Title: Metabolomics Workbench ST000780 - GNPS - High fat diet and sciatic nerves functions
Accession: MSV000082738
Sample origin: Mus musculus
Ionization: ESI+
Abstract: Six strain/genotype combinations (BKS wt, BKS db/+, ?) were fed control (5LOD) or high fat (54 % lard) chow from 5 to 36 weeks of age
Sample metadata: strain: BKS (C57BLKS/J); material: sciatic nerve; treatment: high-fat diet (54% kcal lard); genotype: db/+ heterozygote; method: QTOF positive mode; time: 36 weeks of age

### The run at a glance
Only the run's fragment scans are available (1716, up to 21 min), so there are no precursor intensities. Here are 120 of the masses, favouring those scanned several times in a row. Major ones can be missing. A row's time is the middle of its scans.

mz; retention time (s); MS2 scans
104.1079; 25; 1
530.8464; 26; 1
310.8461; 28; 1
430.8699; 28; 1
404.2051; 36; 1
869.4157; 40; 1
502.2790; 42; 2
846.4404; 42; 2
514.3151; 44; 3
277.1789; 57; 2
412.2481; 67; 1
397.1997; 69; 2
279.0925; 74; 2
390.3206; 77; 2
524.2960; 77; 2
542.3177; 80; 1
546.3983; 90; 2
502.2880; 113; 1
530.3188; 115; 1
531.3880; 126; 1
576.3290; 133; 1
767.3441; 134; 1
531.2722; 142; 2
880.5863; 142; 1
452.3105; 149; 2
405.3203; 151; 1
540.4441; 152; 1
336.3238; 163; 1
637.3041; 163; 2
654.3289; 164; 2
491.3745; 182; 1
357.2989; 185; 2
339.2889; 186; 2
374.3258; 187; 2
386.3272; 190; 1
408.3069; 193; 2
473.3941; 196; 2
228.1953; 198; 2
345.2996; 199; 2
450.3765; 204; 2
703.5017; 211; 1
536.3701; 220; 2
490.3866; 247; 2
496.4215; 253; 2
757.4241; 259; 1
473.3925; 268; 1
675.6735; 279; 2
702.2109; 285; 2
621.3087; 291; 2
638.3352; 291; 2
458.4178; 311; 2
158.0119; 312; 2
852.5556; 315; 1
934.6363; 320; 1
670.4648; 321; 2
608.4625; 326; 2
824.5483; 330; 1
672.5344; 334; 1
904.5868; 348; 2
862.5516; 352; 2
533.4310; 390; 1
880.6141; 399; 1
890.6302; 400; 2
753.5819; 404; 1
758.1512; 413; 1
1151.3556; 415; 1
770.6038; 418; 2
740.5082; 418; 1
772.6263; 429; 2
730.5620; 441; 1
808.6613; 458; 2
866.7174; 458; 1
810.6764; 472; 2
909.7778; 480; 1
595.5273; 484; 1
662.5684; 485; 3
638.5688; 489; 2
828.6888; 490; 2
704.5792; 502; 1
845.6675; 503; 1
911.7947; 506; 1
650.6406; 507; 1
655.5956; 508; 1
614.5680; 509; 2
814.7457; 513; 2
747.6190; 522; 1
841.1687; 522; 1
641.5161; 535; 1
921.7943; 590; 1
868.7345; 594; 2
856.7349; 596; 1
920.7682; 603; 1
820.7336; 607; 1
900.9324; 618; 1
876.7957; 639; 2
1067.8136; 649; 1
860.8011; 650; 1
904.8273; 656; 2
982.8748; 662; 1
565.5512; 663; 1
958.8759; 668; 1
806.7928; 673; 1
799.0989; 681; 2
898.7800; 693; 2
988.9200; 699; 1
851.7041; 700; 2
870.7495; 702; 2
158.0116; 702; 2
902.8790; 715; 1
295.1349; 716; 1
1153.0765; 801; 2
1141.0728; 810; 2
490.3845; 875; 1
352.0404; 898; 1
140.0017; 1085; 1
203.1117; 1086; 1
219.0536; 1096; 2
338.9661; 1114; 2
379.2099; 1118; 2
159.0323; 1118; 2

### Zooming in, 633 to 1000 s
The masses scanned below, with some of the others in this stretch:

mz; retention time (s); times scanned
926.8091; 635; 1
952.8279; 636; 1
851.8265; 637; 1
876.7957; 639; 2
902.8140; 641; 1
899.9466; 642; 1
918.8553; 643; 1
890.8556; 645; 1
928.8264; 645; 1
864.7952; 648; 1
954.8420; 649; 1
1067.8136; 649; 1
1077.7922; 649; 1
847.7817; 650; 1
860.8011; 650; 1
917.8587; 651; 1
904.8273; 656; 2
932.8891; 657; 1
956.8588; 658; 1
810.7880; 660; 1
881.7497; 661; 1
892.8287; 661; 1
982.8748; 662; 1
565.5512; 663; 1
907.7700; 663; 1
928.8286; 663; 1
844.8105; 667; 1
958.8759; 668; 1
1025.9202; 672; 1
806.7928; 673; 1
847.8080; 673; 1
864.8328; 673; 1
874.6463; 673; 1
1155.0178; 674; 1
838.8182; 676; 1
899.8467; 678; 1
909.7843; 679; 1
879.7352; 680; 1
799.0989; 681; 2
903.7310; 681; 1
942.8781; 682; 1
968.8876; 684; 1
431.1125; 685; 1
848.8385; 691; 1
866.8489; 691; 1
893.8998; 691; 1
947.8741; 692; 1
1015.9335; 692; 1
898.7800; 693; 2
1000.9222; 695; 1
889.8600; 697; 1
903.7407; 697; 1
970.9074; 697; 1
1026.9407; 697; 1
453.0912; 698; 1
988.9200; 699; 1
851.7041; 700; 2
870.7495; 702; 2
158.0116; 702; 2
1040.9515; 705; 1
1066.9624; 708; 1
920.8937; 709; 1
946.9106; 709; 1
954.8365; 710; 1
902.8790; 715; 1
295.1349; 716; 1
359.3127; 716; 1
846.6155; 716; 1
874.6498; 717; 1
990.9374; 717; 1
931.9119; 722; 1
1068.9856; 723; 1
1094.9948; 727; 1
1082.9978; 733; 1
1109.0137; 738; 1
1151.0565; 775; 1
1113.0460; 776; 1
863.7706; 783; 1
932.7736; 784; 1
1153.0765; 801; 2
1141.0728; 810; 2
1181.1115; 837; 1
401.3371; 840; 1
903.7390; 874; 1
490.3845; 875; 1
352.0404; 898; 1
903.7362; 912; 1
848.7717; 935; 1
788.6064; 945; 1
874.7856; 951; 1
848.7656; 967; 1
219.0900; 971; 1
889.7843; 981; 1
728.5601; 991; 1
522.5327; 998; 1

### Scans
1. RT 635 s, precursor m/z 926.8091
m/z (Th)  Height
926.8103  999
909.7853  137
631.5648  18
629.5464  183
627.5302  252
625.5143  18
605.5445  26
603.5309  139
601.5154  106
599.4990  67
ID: Ion formula probably C59H106NO6+. The selected precursor is its M+2 isotope peak.

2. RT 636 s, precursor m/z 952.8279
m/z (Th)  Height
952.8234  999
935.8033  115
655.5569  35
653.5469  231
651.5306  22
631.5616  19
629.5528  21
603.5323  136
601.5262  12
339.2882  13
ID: triacylglycerol; TG 58:6; C61H106O6; [M+NH4]+. Only the total of carbons and double bonds is known.
Peaks:
952.8234: precursor
935.8033: C61H107O6+ loss of NH3
655.5569: C42H73NO4+•
653.5469: C43H73O4+
629.5528: C41H73O4+
603.5323: C39H71O4+
339.2882: C21H39O3+

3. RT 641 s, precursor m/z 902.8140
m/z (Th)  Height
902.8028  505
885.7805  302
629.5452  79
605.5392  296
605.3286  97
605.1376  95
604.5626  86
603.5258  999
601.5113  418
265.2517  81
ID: Ion formula C57H108NO6+; adduct and structure open. Class: Glycerolipids.
Peaks:
605.5392: C38H71NO4+•
603.5258: C38H69NO4+•
601.5113: C38H67NO4+•
265.2517: C18H33O+

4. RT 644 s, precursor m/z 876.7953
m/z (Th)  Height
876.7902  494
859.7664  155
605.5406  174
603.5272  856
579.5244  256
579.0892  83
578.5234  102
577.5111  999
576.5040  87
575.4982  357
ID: Ion formula C55H106NO6+; adduct and structure open.
Peaks:
605.5406: C38H71NO4+•
603.5272: C38H69NO4+•
577.5111: C36H67NO4+•

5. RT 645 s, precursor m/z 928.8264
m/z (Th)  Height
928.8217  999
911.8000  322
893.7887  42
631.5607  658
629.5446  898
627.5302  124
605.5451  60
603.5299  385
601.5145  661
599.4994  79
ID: Formula only (level 4): ion C59H110NO6+; adduct uncertain.

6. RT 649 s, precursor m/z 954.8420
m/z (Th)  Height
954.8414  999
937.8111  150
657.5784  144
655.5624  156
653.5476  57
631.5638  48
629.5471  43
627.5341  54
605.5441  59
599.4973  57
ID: Formula only (level 4): ion C61H112NO6+; adduct uncertain.
Peaks:
954.8414: precursor
657.5784: C43H77O4+
655.5624: C43H75O4+
653.5476: C43H73O4+
631.5638: C41H75O4+
629.5471: C41H73O4+
627.5341: C41H71O4+

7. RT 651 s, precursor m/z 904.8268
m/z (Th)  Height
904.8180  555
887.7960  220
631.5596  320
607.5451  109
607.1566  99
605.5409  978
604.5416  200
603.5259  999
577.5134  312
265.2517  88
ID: Level 4: C57H110NO6+.
Peaks:
605.5409: C38H71NO4+•
604.5416: C39H72O4+•
603.5259: C38H69NO4+•
265.2517: C18H33O+

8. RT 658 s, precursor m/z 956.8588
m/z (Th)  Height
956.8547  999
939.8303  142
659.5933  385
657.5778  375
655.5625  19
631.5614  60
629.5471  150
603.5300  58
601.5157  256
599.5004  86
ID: The ion is best explained as C61H114NO6+.
Peaks:
956.8547: precursor
657.5778: C43H77O4+
655.5625: C43H75O4+
629.5471: C41H73O4+
601.5157: C39H69O4+
599.5004: C39H67O4+

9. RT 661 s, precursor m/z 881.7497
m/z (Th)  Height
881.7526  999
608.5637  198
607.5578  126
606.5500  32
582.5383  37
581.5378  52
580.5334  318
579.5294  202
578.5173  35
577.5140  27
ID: Ion formula C55H102NaO6+; adduct and structure open. Another ion of the same compound would help confirm this.

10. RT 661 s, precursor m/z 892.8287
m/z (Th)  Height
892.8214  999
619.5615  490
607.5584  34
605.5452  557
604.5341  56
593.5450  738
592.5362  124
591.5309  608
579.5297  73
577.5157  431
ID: triacylglycerol; TG 53:1; C56H106O6; [M+NH4]+.
Peaks:
577.5157: C37H69O4+

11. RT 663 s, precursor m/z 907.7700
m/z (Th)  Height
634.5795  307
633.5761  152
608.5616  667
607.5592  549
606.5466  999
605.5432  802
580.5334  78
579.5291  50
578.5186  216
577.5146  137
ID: Ion formula C57H104NaO6+; adduct and structure open. Another ion of the same compound would help confirm this.

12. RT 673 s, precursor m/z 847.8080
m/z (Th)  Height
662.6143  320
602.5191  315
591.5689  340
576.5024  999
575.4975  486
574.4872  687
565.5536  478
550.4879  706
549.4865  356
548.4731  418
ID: Ion formula probably C55H107O5+. Another ion of the same compound would help confirm this.

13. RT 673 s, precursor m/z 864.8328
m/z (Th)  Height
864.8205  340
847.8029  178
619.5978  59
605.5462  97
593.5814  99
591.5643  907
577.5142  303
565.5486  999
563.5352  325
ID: Ion formula probably C55H110NO5+. A better scan would help confirm this.

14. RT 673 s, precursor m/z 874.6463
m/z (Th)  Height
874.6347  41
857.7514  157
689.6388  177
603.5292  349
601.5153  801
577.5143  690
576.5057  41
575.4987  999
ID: Ion formula probably C48H93NO10P+.

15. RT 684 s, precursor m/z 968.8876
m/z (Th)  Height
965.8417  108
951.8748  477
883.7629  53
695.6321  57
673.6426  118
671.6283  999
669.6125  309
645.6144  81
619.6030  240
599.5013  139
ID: Ion formula probably C63H118NO5+. Another ion of the same compound would help confirm this.

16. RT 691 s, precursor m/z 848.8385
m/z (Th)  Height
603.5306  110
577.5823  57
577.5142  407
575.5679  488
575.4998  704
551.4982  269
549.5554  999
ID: Ion formula probably C55H110NO4+. Another ion of the same compound would help confirm this.

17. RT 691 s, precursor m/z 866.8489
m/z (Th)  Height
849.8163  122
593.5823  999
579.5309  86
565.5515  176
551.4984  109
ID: Ion formula probably C55H112NO5+. A better scan would help confirm this.

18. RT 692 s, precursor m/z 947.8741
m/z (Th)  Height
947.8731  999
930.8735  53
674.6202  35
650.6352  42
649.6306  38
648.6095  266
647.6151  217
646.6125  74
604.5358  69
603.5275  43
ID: No formula scored well. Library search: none. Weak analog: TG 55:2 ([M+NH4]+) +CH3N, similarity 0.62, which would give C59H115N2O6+.

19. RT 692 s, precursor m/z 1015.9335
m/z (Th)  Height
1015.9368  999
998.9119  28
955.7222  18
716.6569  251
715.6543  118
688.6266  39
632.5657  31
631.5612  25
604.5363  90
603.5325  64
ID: Ion formula C64H123N2O6+; adduct and structure open. Another ion of the same compound would help confirm this.
Peaks:
1015.9368: precursor
998.9119: C64H120NO6+ loss of NH3
716.6569: C46H86NO4+
715.6543: C42H87N2O6+
688.6266: C44H82NO4+
632.5657: C40H74NO4+
631.5612: C36H75N2O6+

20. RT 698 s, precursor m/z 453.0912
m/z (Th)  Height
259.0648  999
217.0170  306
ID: Candidate ion formulas, none certain: C17H22N2NaO9S+ 0.16. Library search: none.

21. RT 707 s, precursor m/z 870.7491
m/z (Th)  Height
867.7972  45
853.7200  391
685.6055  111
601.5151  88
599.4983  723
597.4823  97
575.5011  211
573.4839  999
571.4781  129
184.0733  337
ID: Level 4: C55H100NO6+.
Peaks:
685.6055: C44H79NO4+•
575.5011: C37H67O4+

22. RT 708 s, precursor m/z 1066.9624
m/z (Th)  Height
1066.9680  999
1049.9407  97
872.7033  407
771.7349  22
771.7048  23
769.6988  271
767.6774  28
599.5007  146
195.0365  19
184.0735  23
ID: Ion formula probably C69H128NO6+.

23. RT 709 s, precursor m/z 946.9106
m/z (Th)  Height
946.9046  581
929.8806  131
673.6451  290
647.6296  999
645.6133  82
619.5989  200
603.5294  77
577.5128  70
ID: No formula scored well. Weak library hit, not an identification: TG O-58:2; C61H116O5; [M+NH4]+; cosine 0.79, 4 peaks.

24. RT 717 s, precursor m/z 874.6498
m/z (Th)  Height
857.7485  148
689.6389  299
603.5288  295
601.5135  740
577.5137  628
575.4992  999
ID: Ion formula probably C48H93NO10P+.

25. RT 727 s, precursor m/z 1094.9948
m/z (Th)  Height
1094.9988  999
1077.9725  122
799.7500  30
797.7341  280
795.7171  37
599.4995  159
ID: Ion formula probably C71H132NO6+.
Peaks:
1094.9988: precursor
1077.9725: C71H129O6+ loss of NH3
799.7500: C53H99O4+
797.7341: C53H97O4+

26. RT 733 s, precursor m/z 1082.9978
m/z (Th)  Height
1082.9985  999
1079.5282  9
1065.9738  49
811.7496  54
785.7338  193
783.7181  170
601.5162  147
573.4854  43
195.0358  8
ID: Ion formula probably C70H132NO6+.
Peaks:
1082.9985: precursor
1065.9738: C70H129O6+ loss of NH3
811.7496: C54H99O4+
785.7338: C52H97O4+
783.7181: C52H95O4+
601.5162: C39H69O4+

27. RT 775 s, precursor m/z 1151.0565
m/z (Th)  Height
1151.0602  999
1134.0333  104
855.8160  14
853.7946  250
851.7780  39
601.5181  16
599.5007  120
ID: Ion formula C75H140NO6+; adduct and structure open. Class: Glycerolipids.
Peaks:
1151.0602: precursor
855.8160: C57H107O4+
853.7946: C56H103NO4+•
851.7780: C56H101NO4+•

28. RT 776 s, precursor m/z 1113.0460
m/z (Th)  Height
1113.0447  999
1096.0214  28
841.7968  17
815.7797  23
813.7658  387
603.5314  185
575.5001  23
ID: Likely formula C72H134O6 ([M+NH4]+, ion C72H138NO6+). Class: Glycerolipids.
Peaks:
1113.0447: precursor
1096.0214: C72H135O6+ loss of NH3
841.7968: C56H105O4+
813.7658: C54H101O4+

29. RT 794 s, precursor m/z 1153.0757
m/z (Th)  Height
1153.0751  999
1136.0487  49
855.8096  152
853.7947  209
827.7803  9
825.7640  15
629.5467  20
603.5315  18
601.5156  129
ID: Ion formula C75H142NO6+; adduct and structure open. Class: Glycerolipids.
Peaks:
1153.0751: precursor
855.8096: C56H105NO4+•
853.7947: C56H103NO4+•
827.7803: C55H103O4+

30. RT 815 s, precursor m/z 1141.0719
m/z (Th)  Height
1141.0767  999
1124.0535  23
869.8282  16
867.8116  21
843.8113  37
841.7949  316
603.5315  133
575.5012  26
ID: Ion formula C74H142NO6+; adduct and structure open. Class: Glycerolipids.
Peaks:
1141.0767: precursor
1124.0535: C74H139O6+ loss of NH3
869.8282: C58H109O4+
867.8116: C58H107O4+
843.8113: C56H107O4+
841.7949: C55H103NO4+•

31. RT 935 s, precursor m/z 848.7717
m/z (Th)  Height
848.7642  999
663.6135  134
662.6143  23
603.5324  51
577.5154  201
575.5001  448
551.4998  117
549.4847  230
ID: The ion is best explained as C53H102NO6+.
Peaks:
848.7642: precursor
603.5324: C39H71O4+
575.5001: C37H67O4+
549.4847: C35H65O4+

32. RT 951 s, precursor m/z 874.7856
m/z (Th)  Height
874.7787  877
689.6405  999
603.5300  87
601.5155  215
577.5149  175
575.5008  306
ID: Lipid: TG 52:3 (C55H100O6, [M+NH4]+).
Peaks:
874.7787: precursor
689.6405: C45H85O4+
601.5155: C39H69O4+
575.5008: C37H67O4+

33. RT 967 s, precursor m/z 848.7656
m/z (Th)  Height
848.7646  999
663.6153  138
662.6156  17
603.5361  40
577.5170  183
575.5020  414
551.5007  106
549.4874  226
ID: Ion formula C53H102NO6+; adduct and structure open. Class: Glycerolipids.
Peaks:
848.7646: precursor
603.5361: C39H71O4+
577.5170: C37H69O4+
575.5020: C37H67O4+
551.5007: C35H67O4+
549.4874: C35H65O4+

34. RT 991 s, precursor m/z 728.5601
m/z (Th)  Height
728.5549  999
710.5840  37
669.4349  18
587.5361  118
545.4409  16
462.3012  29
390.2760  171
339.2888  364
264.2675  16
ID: [M+H]+ of PE O-36:3, C41H78NO7P.
Peaks:
728.5549: precursor
462.3012: C23H45NO6P+
390.2760: C20H41NO4P+
339.2888: C21H39O3+
264.2675: C18H34N+

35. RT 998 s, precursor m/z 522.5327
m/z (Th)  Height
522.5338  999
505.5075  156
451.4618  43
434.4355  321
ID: C33H68N3O+ fits the precursor's mass; [M+H]+ of C33H67N3O. Structure not assigned.
Peaks:
522.5338: precursor
505.5075: C33H65N2O+ loss of NH3
451.4618: C29H59N2O+ loss of C4H9N
434.4355: C29H56NO+ loss of C4H12N2

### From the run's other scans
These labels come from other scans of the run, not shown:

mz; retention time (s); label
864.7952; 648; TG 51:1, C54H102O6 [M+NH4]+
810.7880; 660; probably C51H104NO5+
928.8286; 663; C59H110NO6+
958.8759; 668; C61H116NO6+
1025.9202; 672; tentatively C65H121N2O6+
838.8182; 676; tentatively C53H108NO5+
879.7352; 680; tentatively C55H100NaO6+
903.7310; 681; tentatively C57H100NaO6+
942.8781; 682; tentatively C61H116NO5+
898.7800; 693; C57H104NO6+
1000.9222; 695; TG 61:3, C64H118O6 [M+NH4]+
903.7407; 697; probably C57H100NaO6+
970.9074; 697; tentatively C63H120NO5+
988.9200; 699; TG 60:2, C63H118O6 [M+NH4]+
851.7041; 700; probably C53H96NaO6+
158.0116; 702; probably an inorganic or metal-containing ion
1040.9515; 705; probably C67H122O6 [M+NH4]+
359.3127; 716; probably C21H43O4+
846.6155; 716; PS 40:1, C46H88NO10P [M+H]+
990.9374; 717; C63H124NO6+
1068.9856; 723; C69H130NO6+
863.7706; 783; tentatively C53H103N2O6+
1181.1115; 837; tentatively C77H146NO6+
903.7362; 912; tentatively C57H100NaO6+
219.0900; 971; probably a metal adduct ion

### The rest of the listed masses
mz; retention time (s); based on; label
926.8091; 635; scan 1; perhaps an isotope peak of C59H106NO6+
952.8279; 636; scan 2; TG 58:6, C61H106O6 [M+NH4]+
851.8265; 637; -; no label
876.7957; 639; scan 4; C55H106NO6+
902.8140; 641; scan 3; C57H108NO6+
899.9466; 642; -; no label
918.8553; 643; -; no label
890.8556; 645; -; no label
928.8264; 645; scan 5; C59H110NO6+
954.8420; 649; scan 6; C61H112NO6+
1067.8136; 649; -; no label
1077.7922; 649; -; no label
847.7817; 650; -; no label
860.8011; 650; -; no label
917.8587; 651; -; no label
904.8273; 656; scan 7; C57H110NO6+
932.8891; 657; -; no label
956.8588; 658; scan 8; C61H114NO6+
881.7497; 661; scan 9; probably C55H102NaO6+
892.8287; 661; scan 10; TG 53:1, C56H106O6 [M+NH4]+
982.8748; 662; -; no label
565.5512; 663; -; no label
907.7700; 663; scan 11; probably C57H104NaO6+
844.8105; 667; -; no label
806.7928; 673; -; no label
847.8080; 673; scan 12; tentatively C55H107O5+
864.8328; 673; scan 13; tentatively C55H110NO5+
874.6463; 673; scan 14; tentatively C48H93NO10P+
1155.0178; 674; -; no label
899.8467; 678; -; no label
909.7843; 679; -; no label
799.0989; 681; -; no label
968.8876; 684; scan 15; tentatively C63H118NO5+
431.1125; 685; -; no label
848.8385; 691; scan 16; tentatively C55H110NO4+
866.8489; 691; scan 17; tentatively C55H112NO5+
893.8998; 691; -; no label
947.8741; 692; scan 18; no label
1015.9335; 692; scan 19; probably C64H123N2O6+
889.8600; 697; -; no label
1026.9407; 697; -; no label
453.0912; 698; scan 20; no label
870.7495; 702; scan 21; C55H100NO6+
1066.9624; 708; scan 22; tentatively C69H128NO6+
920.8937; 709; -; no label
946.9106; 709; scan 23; no label
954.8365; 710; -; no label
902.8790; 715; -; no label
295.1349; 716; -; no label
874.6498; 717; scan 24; tentatively C48H93NO10P+
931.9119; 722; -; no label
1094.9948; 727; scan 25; tentatively C71H132NO6+
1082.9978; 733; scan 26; tentatively C70H132NO6+
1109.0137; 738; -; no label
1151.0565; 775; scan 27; C75H140NO6+
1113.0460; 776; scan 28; probably C72H134O6 [M+NH4]+
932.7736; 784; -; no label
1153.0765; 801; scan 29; C75H142NO6+
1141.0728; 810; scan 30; C74H142NO6+
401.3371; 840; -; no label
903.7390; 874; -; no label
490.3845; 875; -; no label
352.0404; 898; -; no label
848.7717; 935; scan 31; C53H102NO6+
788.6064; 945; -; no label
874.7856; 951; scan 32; TG 52:3, C55H100O6 [M+NH4]+
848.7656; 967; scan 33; C53H102NO6+
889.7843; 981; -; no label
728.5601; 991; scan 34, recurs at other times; PE O-36:3, C41H78NO7P [M+H]+ (perhaps background, or a peak's tail)
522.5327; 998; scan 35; probably C33H67N3O [M+H]+